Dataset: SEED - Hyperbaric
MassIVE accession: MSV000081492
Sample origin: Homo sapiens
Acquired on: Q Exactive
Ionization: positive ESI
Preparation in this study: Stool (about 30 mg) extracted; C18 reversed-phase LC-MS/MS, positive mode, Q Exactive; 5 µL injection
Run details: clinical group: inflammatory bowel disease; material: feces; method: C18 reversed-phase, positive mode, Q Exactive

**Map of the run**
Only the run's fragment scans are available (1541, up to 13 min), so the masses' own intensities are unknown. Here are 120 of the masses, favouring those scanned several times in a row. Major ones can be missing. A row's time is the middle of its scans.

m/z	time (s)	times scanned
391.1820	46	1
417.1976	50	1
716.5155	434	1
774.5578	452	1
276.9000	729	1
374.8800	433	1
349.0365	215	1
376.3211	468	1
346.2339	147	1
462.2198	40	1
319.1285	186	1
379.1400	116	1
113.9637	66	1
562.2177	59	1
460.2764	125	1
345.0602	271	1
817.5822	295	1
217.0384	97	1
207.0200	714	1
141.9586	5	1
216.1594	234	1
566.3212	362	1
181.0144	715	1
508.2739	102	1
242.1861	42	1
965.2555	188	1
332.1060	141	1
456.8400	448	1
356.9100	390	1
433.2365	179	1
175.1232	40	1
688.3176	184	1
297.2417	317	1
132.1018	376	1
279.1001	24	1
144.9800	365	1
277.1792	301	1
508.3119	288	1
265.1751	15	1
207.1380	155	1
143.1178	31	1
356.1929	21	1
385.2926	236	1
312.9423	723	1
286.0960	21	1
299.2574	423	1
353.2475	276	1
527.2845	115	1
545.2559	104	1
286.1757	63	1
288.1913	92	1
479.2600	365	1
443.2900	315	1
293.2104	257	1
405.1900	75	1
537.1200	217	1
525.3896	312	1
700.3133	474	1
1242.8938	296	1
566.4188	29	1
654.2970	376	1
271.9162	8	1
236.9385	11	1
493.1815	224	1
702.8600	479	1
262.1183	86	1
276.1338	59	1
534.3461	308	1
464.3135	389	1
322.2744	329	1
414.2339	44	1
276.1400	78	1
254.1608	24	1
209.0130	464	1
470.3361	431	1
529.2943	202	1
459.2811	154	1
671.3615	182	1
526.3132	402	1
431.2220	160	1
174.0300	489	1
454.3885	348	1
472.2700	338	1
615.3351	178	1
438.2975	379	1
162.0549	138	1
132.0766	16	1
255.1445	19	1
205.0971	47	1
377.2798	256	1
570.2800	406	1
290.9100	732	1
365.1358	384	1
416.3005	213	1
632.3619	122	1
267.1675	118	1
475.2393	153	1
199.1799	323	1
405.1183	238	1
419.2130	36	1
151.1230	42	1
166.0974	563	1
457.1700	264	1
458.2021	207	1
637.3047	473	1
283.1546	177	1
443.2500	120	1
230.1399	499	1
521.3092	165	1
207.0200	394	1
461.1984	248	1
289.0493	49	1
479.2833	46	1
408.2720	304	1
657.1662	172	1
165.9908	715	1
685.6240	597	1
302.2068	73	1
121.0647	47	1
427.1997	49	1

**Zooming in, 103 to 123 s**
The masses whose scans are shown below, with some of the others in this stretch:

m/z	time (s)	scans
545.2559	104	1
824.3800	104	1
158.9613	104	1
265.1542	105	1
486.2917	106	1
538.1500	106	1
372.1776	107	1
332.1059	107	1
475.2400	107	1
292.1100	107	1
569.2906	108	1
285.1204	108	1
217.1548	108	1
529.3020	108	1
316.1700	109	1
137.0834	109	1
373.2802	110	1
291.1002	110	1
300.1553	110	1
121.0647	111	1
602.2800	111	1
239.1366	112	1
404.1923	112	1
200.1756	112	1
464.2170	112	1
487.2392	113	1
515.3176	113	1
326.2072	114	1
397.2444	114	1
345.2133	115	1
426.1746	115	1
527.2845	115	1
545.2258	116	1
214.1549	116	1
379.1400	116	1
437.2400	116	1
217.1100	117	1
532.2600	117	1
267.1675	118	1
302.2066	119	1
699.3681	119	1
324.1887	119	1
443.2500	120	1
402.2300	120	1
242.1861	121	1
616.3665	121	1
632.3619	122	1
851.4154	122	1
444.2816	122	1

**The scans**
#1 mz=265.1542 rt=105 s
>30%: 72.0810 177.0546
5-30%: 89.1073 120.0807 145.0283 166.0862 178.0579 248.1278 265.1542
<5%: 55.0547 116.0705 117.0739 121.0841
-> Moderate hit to Feruloylputrescine, N(CCCCN)C(=O)C=Cc1ccc(O)c(OC)c1; C14H20N2O3 as [M+H]+. The formula is firmer than the structure. Belongs to Cinnamic acids and derivatives.
Assigned peaks: 265.1542 precursor; 248.1278 C14H18NO3+; 177.0546 C10H9O3+; 145.0283 C9H5O2+; 89.1073 C4H13N2+; 72.0810 C4H10N+

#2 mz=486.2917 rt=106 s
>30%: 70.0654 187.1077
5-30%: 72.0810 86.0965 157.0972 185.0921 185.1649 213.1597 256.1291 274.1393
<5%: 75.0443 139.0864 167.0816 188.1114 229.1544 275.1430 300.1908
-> C22H40N5O7+; most likely C22H39N5O7 as [M+H]+. No structure assigned. Likely class: Polypeptides.
Assigned peaks: 300.1908 C14H26N3O4+; 274.1393 C11H20N3O5+; 256.1291 C11H18N3O4+; 213.1597 C11H21N2O2+; 187.1077 C8H15N2O3+; 185.1649 C10H21N2O+; 185.0921 C8H13N2O3+; 157.0972 C7H13N2O2+; 139.0864 C7H11N2O+; 86.0965 C5H12N+; 75.0443 C3H7O2+; 72.0810 C4H10N+; 70.0654 C4H8N+
Chance of each structure for C22H39N5O7 [M+H]+: CC(C)CC(NC(=O)C(N)C(C)C)C(=O)NC(CO)C(=O)N1CCCC1C(=O)NC(C)C(=O)O 0.11; CCC(C)C(NC(=O)C(N)C(C)C)C(=O)NC(CO)C(=O)N1CCCC1C(=O)NC(C)C(=O)O (in silico) 0.03; not listed 0.86

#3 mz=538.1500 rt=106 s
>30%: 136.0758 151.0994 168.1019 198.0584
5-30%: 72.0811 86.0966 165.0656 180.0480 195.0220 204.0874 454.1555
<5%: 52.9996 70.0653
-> Tentative composition C23H28N3O10S+.
Assigned peaks: 204.0874 C8H14NO5+; 198.0584 C9H12NO2S+; 180.0480 C9H10NOS+; 168.1019 C9H14NO2+; 165.0656 C8H9N2O2+; 151.0994 C9H13NO+•; 136.0758 C8H10NO+; 86.0966 C5H12N+; 72.0811 C4H10N+; 70.0653 C4H8N+

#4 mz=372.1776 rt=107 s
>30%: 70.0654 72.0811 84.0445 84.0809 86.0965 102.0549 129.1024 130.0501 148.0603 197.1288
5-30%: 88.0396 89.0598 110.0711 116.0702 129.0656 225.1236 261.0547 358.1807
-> C16H26N3O7+; most likely C16H25N3O7 as [M+H]+. No structure assigned. Likely class: Polypeptides.
Assigned peaks: 225.1236 C11H17N2O3+; 197.1288 C10H17N2O2+; 148.0603 C5H10NO4+; 130.0501 C5H8NO3+; 129.1024 C6H13N2O+; 129.0656 C5H9N2O2+; 116.0702 C5H10NO2+; 110.0711 C5H8N3+; 102.0549 C4H8NO2+; 89.0598 C4H9O2+; 88.0396 C3H6NO2+; 86.0965 C5H12N+; 84.0809 C5H10N+; 84.0445 C4H6NO+; 72.0811 C4H10N+; 70.0654 C4H8N+
Chance of each structure: CC(C)CC(NC(=O)C1CCC(=O)N1)C(=O)NC(CCC(=O)O)C(=O)O as [M+H]+ (in silico) 0.15; Glu-Leu-Glu, CC(C)CC(NC(=O)C(N)CCC(=O)O)C(=O)NC(CCC(=O)O)C(=O)O as [M+H-H2O]+ 0.10; not listed 0.75

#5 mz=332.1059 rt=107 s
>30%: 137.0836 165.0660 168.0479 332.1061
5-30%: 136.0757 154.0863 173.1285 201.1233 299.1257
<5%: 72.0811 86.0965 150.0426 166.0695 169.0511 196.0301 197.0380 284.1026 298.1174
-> C16H18N3O3S+; most likely C16H17N3O3S as [M+H]+. No structure assigned. Likely class: Benzimidazoles.
Assigned peaks: 332.1061 precursor; 299.1257 C16H17N3O3+•; 284.1026 C15H14N3O3+; 197.0380 C8H9N2O2S+; 168.0479 C8H10NOS+; 165.0660 C8H9N2O2+; 154.0863 C8H12NO2+; 137.0836 C8H11NO+•; 136.0757 C8H10NO+; 86.0965 C5H12N+; 72.0811 C4H10N+
Chance of each structure for C16H17N3O3S [M+H]+: COc1ccc2nc(SCc3[nH]cc(C)c(=O)c3C)[nH]c2c1O (in silico) 0.11; not listed 0.89

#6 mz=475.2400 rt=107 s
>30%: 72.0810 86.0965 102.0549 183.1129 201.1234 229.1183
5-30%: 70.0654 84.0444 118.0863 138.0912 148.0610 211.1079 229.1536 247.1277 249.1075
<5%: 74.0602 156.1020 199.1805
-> C20H35N4O9+; most likely C20H34N4O9 as [M+H]+. No structure assigned. Likely class: Polypeptides.
Assigned peaks: 249.1075 C9H17N2O6+; 229.1183 C10H17N2O4+; 211.1079 C10H15N2O3+; 201.1234 C9H17N2O3+; 199.1805 C11H23N2O+; 183.1129 C9H15N2O2+; 156.1020 C8H14NO2+; 148.0610 C5H10NO4+; 138.0912 C8H12NO+; 118.0863 C5H12NO2+; 102.0549 C4H8NO2+; 86.0965 C5H12N+; 84.0444 C4H6NO+; 74.0602 C3H8NO+; 72.0810 C4H10N+; 70.0654 C4H8N+
Chance of each structure for C20H34N4O9 [M+H]+: CC(C)C(NC(=O)C(CCC(=O)O)NC(=O)C(NC(=O)C(N)CCC(=O)O)C(C)C)C(=O)O (in silico) 0.13; not listed 0.87

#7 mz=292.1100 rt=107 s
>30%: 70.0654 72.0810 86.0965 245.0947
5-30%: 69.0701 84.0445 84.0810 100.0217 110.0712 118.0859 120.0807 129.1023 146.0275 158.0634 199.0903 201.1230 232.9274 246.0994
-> Fragments with one fitting formula: 120.0807 C8H10N+, 110.0712 C5H8N3+, 86.0965 C5H12N+, 84.0810 C5H10N+, 84.0445 C4H6NO+, 72.0810 C4H10N+, 70.0654 C4H8N+, 69.0701 C5H9+.

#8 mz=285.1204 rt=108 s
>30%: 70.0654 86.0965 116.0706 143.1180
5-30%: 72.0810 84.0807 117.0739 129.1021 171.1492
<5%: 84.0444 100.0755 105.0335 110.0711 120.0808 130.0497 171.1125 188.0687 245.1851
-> C14H18N2NaO3+; most likely C14H18N2O3 as [M+Na]+. No structure assigned. Likely class: Carboxylic acids and derivatives.
Assigned peaks: 143.1180 C7H15N2O+; 129.1021 C6H13N2O+; 116.0706 C5H10NO2+; 86.0965 C5H12N+; 84.0807 C5H10N+; 72.0810 C4H10N+; 70.0654 C4H8N+
Chance of each structure for C14H18N2O3 [M+Na]+: Prolylyphenylalanine, O=C(O)C(Cc1ccccc1)NC(=O)C1CCCN1 0.20; not listed 0.80

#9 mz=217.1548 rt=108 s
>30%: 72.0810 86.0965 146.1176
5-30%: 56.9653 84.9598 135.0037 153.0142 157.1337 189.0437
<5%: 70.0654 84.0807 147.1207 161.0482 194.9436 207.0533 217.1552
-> C10H21N2O3+; most likely C10H20N2O3 as [M+H]+. No structure assigned. Likely class: Carboxylic acids and derivatives.
Assigned peaks: 217.1552 precursor; 157.1337 C8H17N2O+; 146.1176 C7H16NO2+; 86.0965 C5H12N+; 84.0807 C5H10N+; 72.0810 C4H10N+

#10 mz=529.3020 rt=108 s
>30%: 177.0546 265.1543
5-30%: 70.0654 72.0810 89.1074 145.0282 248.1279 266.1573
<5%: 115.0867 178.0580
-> Appears at about the same time as scan 1, and together they fit one molecule, C14H20N2O3, as [M+H]+ there and [2M+H]+ here. That would make the ion C28H41N4O6+.
Assigned peaks: 265.1543 C14H21N2O3+; 248.1279 C14H18NO3+; 177.0546 C10H9O3+; 145.0282 C9H5O2+; 89.1074 C4H13N2+; 72.0810 C4H10N+; 70.0654 C4H8N+

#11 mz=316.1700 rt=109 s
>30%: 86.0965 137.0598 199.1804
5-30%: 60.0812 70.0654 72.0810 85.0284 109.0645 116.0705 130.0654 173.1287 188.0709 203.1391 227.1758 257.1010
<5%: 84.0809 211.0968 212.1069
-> Fragments with one fitting formula: 173.1287 C8H17N2O2+, 130.0654 C9H8N+, 116.0705 C5H10NO2+, 86.0965 C5H12N+, 85.0284 C4H5O2+, 72.0810 C4H10N+, 70.0654 C4H8N+, 60.0812 C3H10N+.

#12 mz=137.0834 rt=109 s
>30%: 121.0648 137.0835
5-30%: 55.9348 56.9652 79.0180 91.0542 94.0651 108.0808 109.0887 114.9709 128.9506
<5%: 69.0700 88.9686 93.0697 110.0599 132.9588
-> Mass differences fit CO to 109.0887. Fragments with one fitting formula: 121.0648 C8H9O+, 108.0808 C7H10N+, 94.0651 C6H8N+, 91.0542 C7H7+, 79.0180 C5H3O+.

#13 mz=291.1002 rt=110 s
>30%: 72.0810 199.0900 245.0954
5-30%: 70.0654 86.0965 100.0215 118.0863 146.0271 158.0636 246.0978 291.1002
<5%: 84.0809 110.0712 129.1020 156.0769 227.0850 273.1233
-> C11H19N2O5S+; most likely C11H18N2O5S as [M+H]+. No structure assigned. Likely class: Carboxylic acids and derivatives.
Assigned peaks: 291.1002 precursor; 245.0954 C10H17N2O3S+; 199.0900 C9H15N2OS+; 158.0636 C7H12NOS+; 146.0271 C5H8NO2S+; 129.1020 C6H13N2O+; 118.0863 C5H12NO2+; 100.0215 C4H6NS+; 86.0965 C5H12N+; 84.0809 C5H10N+; 72.0810 C4H10N+; 70.0654 C4H8N+
Chance of each structure for C11H18N2O5S [M+H]+: CC(C)C(NC(=O)C1CSCC(C(=O)O)N1)C(=O)O (in silico) 0.19; not listed 0.81

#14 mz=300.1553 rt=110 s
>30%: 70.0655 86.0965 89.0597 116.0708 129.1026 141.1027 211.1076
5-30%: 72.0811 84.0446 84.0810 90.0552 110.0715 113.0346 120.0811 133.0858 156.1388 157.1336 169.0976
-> C13H22N3O5+; most likely C13H21N3O5 as [M+H]+. No structure assigned. This scan alone may not settle the call.
Assigned peaks: 211.1076 C10H15N2O3+; 169.0976 C8H13N2O2+; 157.1336 C8H17N2O+; 156.1388 C9H18NO+; 141.1027 C7H13N2O+; 133.0858 C6H13O3+; 129.1026 C6H13N2O+; 120.0811 C8H10N+; 116.0708 C5H10NO2+; 113.0346 C4H5N2O2+; 110.0715 C5H8N3+; 90.0552 C3H8NO2+; 89.0597 C4H9O2+; 86.0965 C5H12N+; 84.0810 C5H10N+; 84.0446 C4H6NO+; 72.0811 C4H10N+; 70.0655 C4H8N+

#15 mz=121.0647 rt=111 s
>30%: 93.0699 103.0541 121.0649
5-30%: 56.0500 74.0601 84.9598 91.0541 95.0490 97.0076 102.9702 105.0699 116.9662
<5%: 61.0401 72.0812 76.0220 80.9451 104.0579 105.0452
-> The ion is C8H9O+. This scan alone may not settle the call.
Assigned peaks: 121.0649 precursor; 103.0541 C8H7+; 95.0490 C6H7O+; 93.0699 C7H9+; 91.0541 C7H7+

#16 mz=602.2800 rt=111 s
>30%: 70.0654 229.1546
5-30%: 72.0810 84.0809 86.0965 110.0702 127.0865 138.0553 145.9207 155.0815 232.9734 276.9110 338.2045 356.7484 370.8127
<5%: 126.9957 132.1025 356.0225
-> C24H40N7O11+; most likely C24H39N7O11 as [M+H]+. No structure assigned. Likely class: Polypeptides.
Assigned peaks: 338.2045 C12H28N5O6+; 229.1546 C11H21N2O3+; 155.0815 C7H11N2O2+; 138.0553 C7H8NO2+; 132.1025 C6H14NO2+; 127.0865 C6H11N2O+; 86.0965 C5H12N+; 84.0809 C5H10N+; 72.0810 C4H10N+; 70.0654 C4H8N+

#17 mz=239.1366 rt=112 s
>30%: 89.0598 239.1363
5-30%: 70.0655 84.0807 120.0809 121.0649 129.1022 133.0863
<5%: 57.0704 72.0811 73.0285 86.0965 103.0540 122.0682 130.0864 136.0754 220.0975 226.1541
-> Elutes with scan 9, and together they fit one molecule, C10H20N2O3, as [M+H]+ there and [M+Na]+ here. That would make the ion C10H20N2NaO3+.
Assigned peaks: 239.1363 precursor; 136.0754 C8H10NO+; 133.0863 C6H13O3+; 130.0864 C6H12NO2+; 129.1022 C6H13N2O+; 121.0649 C8H9O+; 120.0809 C8H10N+; 103.0540 C8H7+; 89.0598 C4H9O2+; 86.0965 C5H12N+; 84.0807 C5H10N+; 73.0285 C3H5O2+; 72.0811 C4H10N+; 70.0655 C4H8N+; 57.0704 C4H9+

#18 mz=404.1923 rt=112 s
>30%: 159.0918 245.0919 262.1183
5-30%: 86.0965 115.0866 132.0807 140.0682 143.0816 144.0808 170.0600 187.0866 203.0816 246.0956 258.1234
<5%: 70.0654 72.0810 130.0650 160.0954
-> C19H26N5O5+; most likely C19H25N5O5 as [M+H]+. No structure assigned. Likely class: Polypeptides.
Assigned peaks: 262.1183 C13H16N3O3+; 258.1234 C14H16N3O2+; 245.0919 C13H13N2O3+; 203.0816 C11H11N2O2+; 187.0866 C11H11N2O+; 170.0600 C11H8NO+; 159.0918 C10H11N2+; 144.0808 C10H10N+; 143.0816 C6H11N2O2+; 132.0807 C9H10N+; 130.0650 C9H8N+; 115.0866 C5H11N2O+; 86.0965 C5H12N+; 70.0654 C4H8N+
Chance of each structure for C19H25N5O5 [M+H]+: CC(N)C(=O)NC(C)C(=O)NC(Cc1c[nH]c2ccccc12)C(=O)NCC(=O)O (in silico) 0.22; not listed 0.78

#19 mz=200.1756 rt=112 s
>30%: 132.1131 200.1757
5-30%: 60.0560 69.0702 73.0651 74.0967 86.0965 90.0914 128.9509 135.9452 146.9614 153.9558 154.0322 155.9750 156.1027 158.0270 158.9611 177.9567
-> Tentative composition C10H22N3O+.
Assigned peaks: 200.1757 precursor; 132.1131 C5H14N3O+; 90.0914 C4H12NO+; 86.0965 C5H12N+; 74.0967 C4H12N+; 73.0651 C4H9O+; 69.0702 C5H9+

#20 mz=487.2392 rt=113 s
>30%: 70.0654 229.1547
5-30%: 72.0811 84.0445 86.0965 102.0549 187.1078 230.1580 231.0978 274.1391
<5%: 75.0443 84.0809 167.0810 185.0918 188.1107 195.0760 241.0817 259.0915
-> C21H35N4O9+; most likely C21H34N4O9 as [M+H]+. No structure assigned. Likely class: Polypeptides.
Assigned peaks: 274.1391 C11H20N3O5+; 231.0978 C9H15N2O5+; 229.1547 C11H21N2O3+; 187.1078 C8H15N2O3+; 102.0549 C4H8NO2+; 86.0965 C5H12N+; 84.0445 C4H6NO+; 72.0811 C4H10N+; 70.0654 C4H8N+
Chance of each structure for C21H34N4O9 [M+H]+: CCC(C)C(NC(=O)C1CCCN1C(=O)C(CCC(=O)O)NC(=O)C(N)CCC(=O)O)C(=O)O (in silico) 0.06; CC(C)CC(NC(=O)C1CCCN1C(=O)C(CCC(=O)O)NC(=O)C(N)CCC(=O)O)C(=O)O (in silico) 0.05; not listed 0.89

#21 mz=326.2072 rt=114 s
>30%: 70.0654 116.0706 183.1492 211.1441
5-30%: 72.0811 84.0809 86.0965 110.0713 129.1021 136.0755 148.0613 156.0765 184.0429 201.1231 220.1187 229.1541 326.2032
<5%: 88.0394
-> C16H28N3O4+; most likely C16H27N3O4 as [M+H]+. No structure assigned.
Assigned peaks: 229.1541 C11H21N2O3+; 211.1441 C11H19N2O2+; 201.1231 C9H17N2O3+; 183.1492 C10H19N2O+; 156.0765 C6H10N3O2+; 148.0613 C5H10NO4+; 136.0755 C8H10NO+; 129.1021 C6H13N2O+; 116.0706 C5H10NO2+; 110.0713 C5H8N3+; 86.0965 C5H12N+; 84.0809 C5H10N+; 72.0811 C4H10N+; 70.0654 C4H8N+
Chance of each structure for C16H27N3O4 [M+H]+: Pro-Ile-Pro, CCC(C)C(NC(=O)C1CCCN1)C(=O)N1CCCC1C(=O)O 0.39; Pro-Leu-Pro, CC(C)CC(NC(=O)C1CCCN1)C(=O)N1CCCC1C(=O)O 0.07; Ile-Pro-Pro, CCC(C)C(N)C(=O)N1CCCC1C(=O)N1CCCC1C(=O)O 0.04; not listed 0.50

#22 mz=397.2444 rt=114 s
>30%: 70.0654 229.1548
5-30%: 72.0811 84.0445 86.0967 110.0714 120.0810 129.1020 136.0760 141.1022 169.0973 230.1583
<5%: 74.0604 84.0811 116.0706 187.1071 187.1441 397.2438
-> C19H33N4O5+; most likely C19H32N4O5 as [M+H]+. No structure assigned. Likely class: Polypeptides.
Assigned peaks: 397.2438 precursor; 229.1548 C11H21N2O3+; 169.0973 C8H13N2O2+; 141.1022 C7H13N2O+; 136.0760 C8H10NO+; 129.1020 C6H13N2O+; 120.0810 C8H10N+; 110.0714 C5H8N3+; 86.0967 C5H12N+; 84.0445 C4H6NO+; 72.0811 C4H10N+; 70.0654 C4H8N+
Chance of each structure for C19H32N4O5 [M+H]+: CCC(C)C(NC(=O)C1CCCN1C(=O)C(C)NC(=O)C1CCCN1)C(=O)O (in silico) 0.09; CC(C)CC(NC(=O)C1CCCN1C(=O)C(C)NC(=O)C1CCCN1)C(=O)O (in silico) 0.03; not listed 0.88

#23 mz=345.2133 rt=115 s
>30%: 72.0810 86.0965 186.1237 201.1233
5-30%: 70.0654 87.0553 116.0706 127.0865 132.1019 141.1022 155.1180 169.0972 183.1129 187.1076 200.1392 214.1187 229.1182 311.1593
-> C15H29N4O5+; most likely C15H28N4O5 as [M+H]+. No structure assigned.
Assigned peaks: 229.1182 C10H17N2O4+; 214.1187 C9H16N3O3+; 201.1233 C9H17N2O3+; 200.1392 C9H18N3O2+; 187.1076 C8H15N2O3+; 186.1237 C8H16N3O2+; 183.1129 C9H15N2O2+; 169.0972 C8H13N2O2+; 155.1180 C8H15N2O+; 141.1022 C7H13N2O+; 132.1019 C6H14NO2+; 127.0865 C6H11N2O+; 116.0706 C5H10NO2+; 87.0553 C3H7N2O+; 86.0965 C5H12N+; 72.0810 C4H10N+; 70.0654 C4H8N+

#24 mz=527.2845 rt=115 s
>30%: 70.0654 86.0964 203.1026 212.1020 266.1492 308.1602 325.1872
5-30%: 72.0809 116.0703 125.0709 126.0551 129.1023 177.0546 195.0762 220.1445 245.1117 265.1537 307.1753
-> Tentative composition C23H39N6O8+.
Assigned peaks: 325.1872 C15H25N4O4+; 308.1602 C15H22N3O4+; 266.1492 C13H20N3O3+; 220.1445 C12H18N3O+; 212.1020 C7H12N6O2+•; 203.1026 C8H15N2O4+; 195.0762 C9H11N2O3+; 177.0546 C10H9O3+; 129.1023 C6H13N2O+; 126.0551 C6H8NO2+; 125.0709 C6H9N2O+; 116.0703 C5H10NO2+; 86.0964 C5H12N+; 72.0809 C4H10N+; 70.0654 C4H8N+

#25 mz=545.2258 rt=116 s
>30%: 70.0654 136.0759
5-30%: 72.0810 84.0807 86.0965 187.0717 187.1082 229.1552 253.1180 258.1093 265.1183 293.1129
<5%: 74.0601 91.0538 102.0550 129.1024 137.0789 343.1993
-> Fragments with one fitting formula: 136.0759 C8H10NO+, 86.0965 C5H12N+, 84.0807 C5H10N+, 72.0810 C4H10N+, 70.0654 C4H8N+. Candidate ion formulas, none certain: C29H34N2NaO7+, score 0.13.

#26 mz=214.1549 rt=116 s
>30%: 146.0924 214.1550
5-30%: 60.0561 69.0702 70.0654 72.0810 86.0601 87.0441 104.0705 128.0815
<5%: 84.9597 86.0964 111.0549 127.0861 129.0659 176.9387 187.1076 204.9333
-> C10H20N3O2+; most likely C10H19N3O2 as [M+H]+. No structure assigned.
Assigned peaks: 214.1550 precursor; 146.0924 C5H12N3O2+; 128.0815 C5H10N3O+; 104.0705 C4H10NO2+; 87.0441 C4H7O2+; 86.0601 C4H8NO+; 72.0810 C4H10N+; 70.0654 C4H8N+; 69.0702 C5H9+
Chance of each structure for C10H19N3O2 [M+H]+: CC(C)=CCNC(N)=NCCCC(=O)O 0.21; N-(3-carboxypropyl)-N-(3-methyl-2-butenyl) guanidine, CC(C)=CCN(CCCC(=O)O)C(=N)N 0.10; CC(C)=CCOC(=O)CCCN=C(N)N (in silico) 0.06; not listed 0.63

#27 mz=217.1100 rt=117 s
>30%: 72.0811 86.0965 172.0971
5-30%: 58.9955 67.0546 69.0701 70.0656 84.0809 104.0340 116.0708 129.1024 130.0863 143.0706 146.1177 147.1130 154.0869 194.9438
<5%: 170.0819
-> Fragments with one fitting formula: 129.1024 C6H13N2O+, 86.0965 C5H12N+, 84.0809 C5H10N+, 72.0811 C4H10N+, 70.0656 C4H8N+, 69.0701 C5H9+, 67.0546 C5H7+.

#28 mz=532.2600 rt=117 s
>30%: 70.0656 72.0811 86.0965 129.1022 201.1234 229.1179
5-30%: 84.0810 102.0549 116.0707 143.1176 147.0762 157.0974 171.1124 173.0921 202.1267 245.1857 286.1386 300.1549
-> Fragments with one fitting formula: 173.0921 C7H13N2O3+, 157.0974 C7H13N2O2+, 147.0762 C5H11N2O3+, 129.1022 C6H13N2O+, 116.0707 C5H10NO2+, 102.0549 C4H8NO2+, 86.0965 C5H12N+, 84.0810 C5H10N+, 72.0811 C4H10N+, 70.0656 C4H8N+.

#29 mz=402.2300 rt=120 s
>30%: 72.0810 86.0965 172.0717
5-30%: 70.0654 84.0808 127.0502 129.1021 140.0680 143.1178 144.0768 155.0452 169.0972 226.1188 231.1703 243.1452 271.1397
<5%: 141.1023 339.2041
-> Fragments with one fitting formula: 172.0717 C6H10N3O3+, 169.0972 C8H13N2O2+, 155.0452 C6H7N2O3+, 144.0768 C5H10N3O2+, 143.1178 C7H15N2O+, 129.1021 C6H13N2O+, 127.0502 C5H7N2O2+, 86.0965 C5H12N+, 84.0808 C5H10N+, 72.0810 C4H10N+, 70.0654 C4H8N+.

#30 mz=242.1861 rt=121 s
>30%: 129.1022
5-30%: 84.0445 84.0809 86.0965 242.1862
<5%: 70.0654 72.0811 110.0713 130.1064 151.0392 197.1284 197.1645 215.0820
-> [M+H-H2O]+ of C12H25N3O3; a weak lead is isoleucyl-lysine, CCC(C)C(N)C(=O)NC(CCCCN)C(=O)O or something close to it. Likely class: Carboxylic acids and derivatives.
Assigned peaks: 242.1862 precursor; 129.1022 C6H13N2O+; 86.0965 C5H12N+; 84.0809 C5H10N+; 84.0445 C4H6NO+
Chance of each structure: isoleucyl-lysine, CCC(C)C(N)C(=O)NC(CCCCN)C(=O)O as [M+H-H2O]+ 0.08; 3-(4-aminobutyl)-6-(2-methylpropyl)piperazine-2,5-dione, CC(C)CC1NC(=O)C(CCCCN)NC1=O as [M+H]+ 0.08; not listed 0.84

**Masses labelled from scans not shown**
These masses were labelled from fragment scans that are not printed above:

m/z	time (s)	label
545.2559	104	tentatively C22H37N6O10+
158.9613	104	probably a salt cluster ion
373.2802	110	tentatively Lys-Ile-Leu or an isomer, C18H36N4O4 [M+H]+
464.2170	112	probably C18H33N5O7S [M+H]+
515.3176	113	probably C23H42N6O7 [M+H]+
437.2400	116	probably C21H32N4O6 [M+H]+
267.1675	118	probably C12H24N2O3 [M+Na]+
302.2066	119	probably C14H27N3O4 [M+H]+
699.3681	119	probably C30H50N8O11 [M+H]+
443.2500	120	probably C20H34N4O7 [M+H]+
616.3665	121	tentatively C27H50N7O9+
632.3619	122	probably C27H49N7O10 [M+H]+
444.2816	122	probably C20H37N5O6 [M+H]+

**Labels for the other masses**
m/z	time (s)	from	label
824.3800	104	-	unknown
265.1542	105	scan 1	tentatively Feruloylputrescine or an isomer, C14H20N2O3 [M+H]+
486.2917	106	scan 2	probably C22H39N5O7 [M+H]+
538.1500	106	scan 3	tentatively C23H28N3O10S+
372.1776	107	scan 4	probably C16H25N3O7 [M+H]+
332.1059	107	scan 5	probably C16H17N3O3S [M+H]+
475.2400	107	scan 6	probably C20H34N4O9 [M+H]+
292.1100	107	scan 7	unknown
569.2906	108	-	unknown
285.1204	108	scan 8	probably C14H18N2O3 [M+Na]+
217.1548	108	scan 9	probably C10H20N2O3 [M+H]+
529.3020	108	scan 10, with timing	probably [2M+H]+ of the molecule that gives 265.1542 (tentatively Feruloylputrescine or an isomer)
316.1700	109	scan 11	unknown
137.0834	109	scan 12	unknown
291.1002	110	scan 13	probably C11H18N2O5S [M+H]+
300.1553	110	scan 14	probably C13H21N3O5 [M+H]+
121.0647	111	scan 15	probably C8H9O+
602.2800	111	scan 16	probably C24H39N7O11 [M+H]+
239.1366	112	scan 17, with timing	probably [M+Na]+ of the molecule that gives 217.1548 (C10H20N2O3)
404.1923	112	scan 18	probably C19H25N5O5 [M+H]+
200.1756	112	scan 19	tentatively C10H22N3O+
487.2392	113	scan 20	probably C21H34N4O9 [M+H]+
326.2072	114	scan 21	probably C16H27N3O4 [M+H]+
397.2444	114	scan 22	probably C19H32N4O5 [M+H]+
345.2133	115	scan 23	probably C15H28N4O5 [M+H]+
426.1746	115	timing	probably [M+Na]+ of the molecule that gives 404.1923 (C19H25N5O5)
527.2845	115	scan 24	tentatively C23H39N6O8+
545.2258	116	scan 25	unknown
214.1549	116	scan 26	probably C10H19N3O2 [M+H]+
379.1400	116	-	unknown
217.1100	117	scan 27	unknown
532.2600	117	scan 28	unknown
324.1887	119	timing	probably [M+Na]+ of the molecule that gives 302.2066 (C14H27N3O4)
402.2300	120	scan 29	unknown
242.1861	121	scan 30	tentatively isoleucyl-lysine or an isomer, C12H25N3O3 [M+H-H2O]+
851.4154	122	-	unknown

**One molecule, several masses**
- At 105 s, 2 masses probably come from one molecule, tentatively Feruloylputrescine or an isomer (C14H20N2O3): 265.1542 [M+H]+ and 529.3020 [2M+H]+.
- At 108 s, 2 masses probably come from one molecule, C10H20N2O3: 217.1548 [M+H]+ and 239.1366 [M+Na]+.
- At 112 s, 2 masses probably come from one molecule, C19H25N5O5: 404.1923 [M+H]+ and 426.1746 [M+Na]+.
- At 119 s, 2 masses probably come from one molecule, C14H27N3O4: 302.2066 [M+H]+ and 324.1887 [M+Na]+.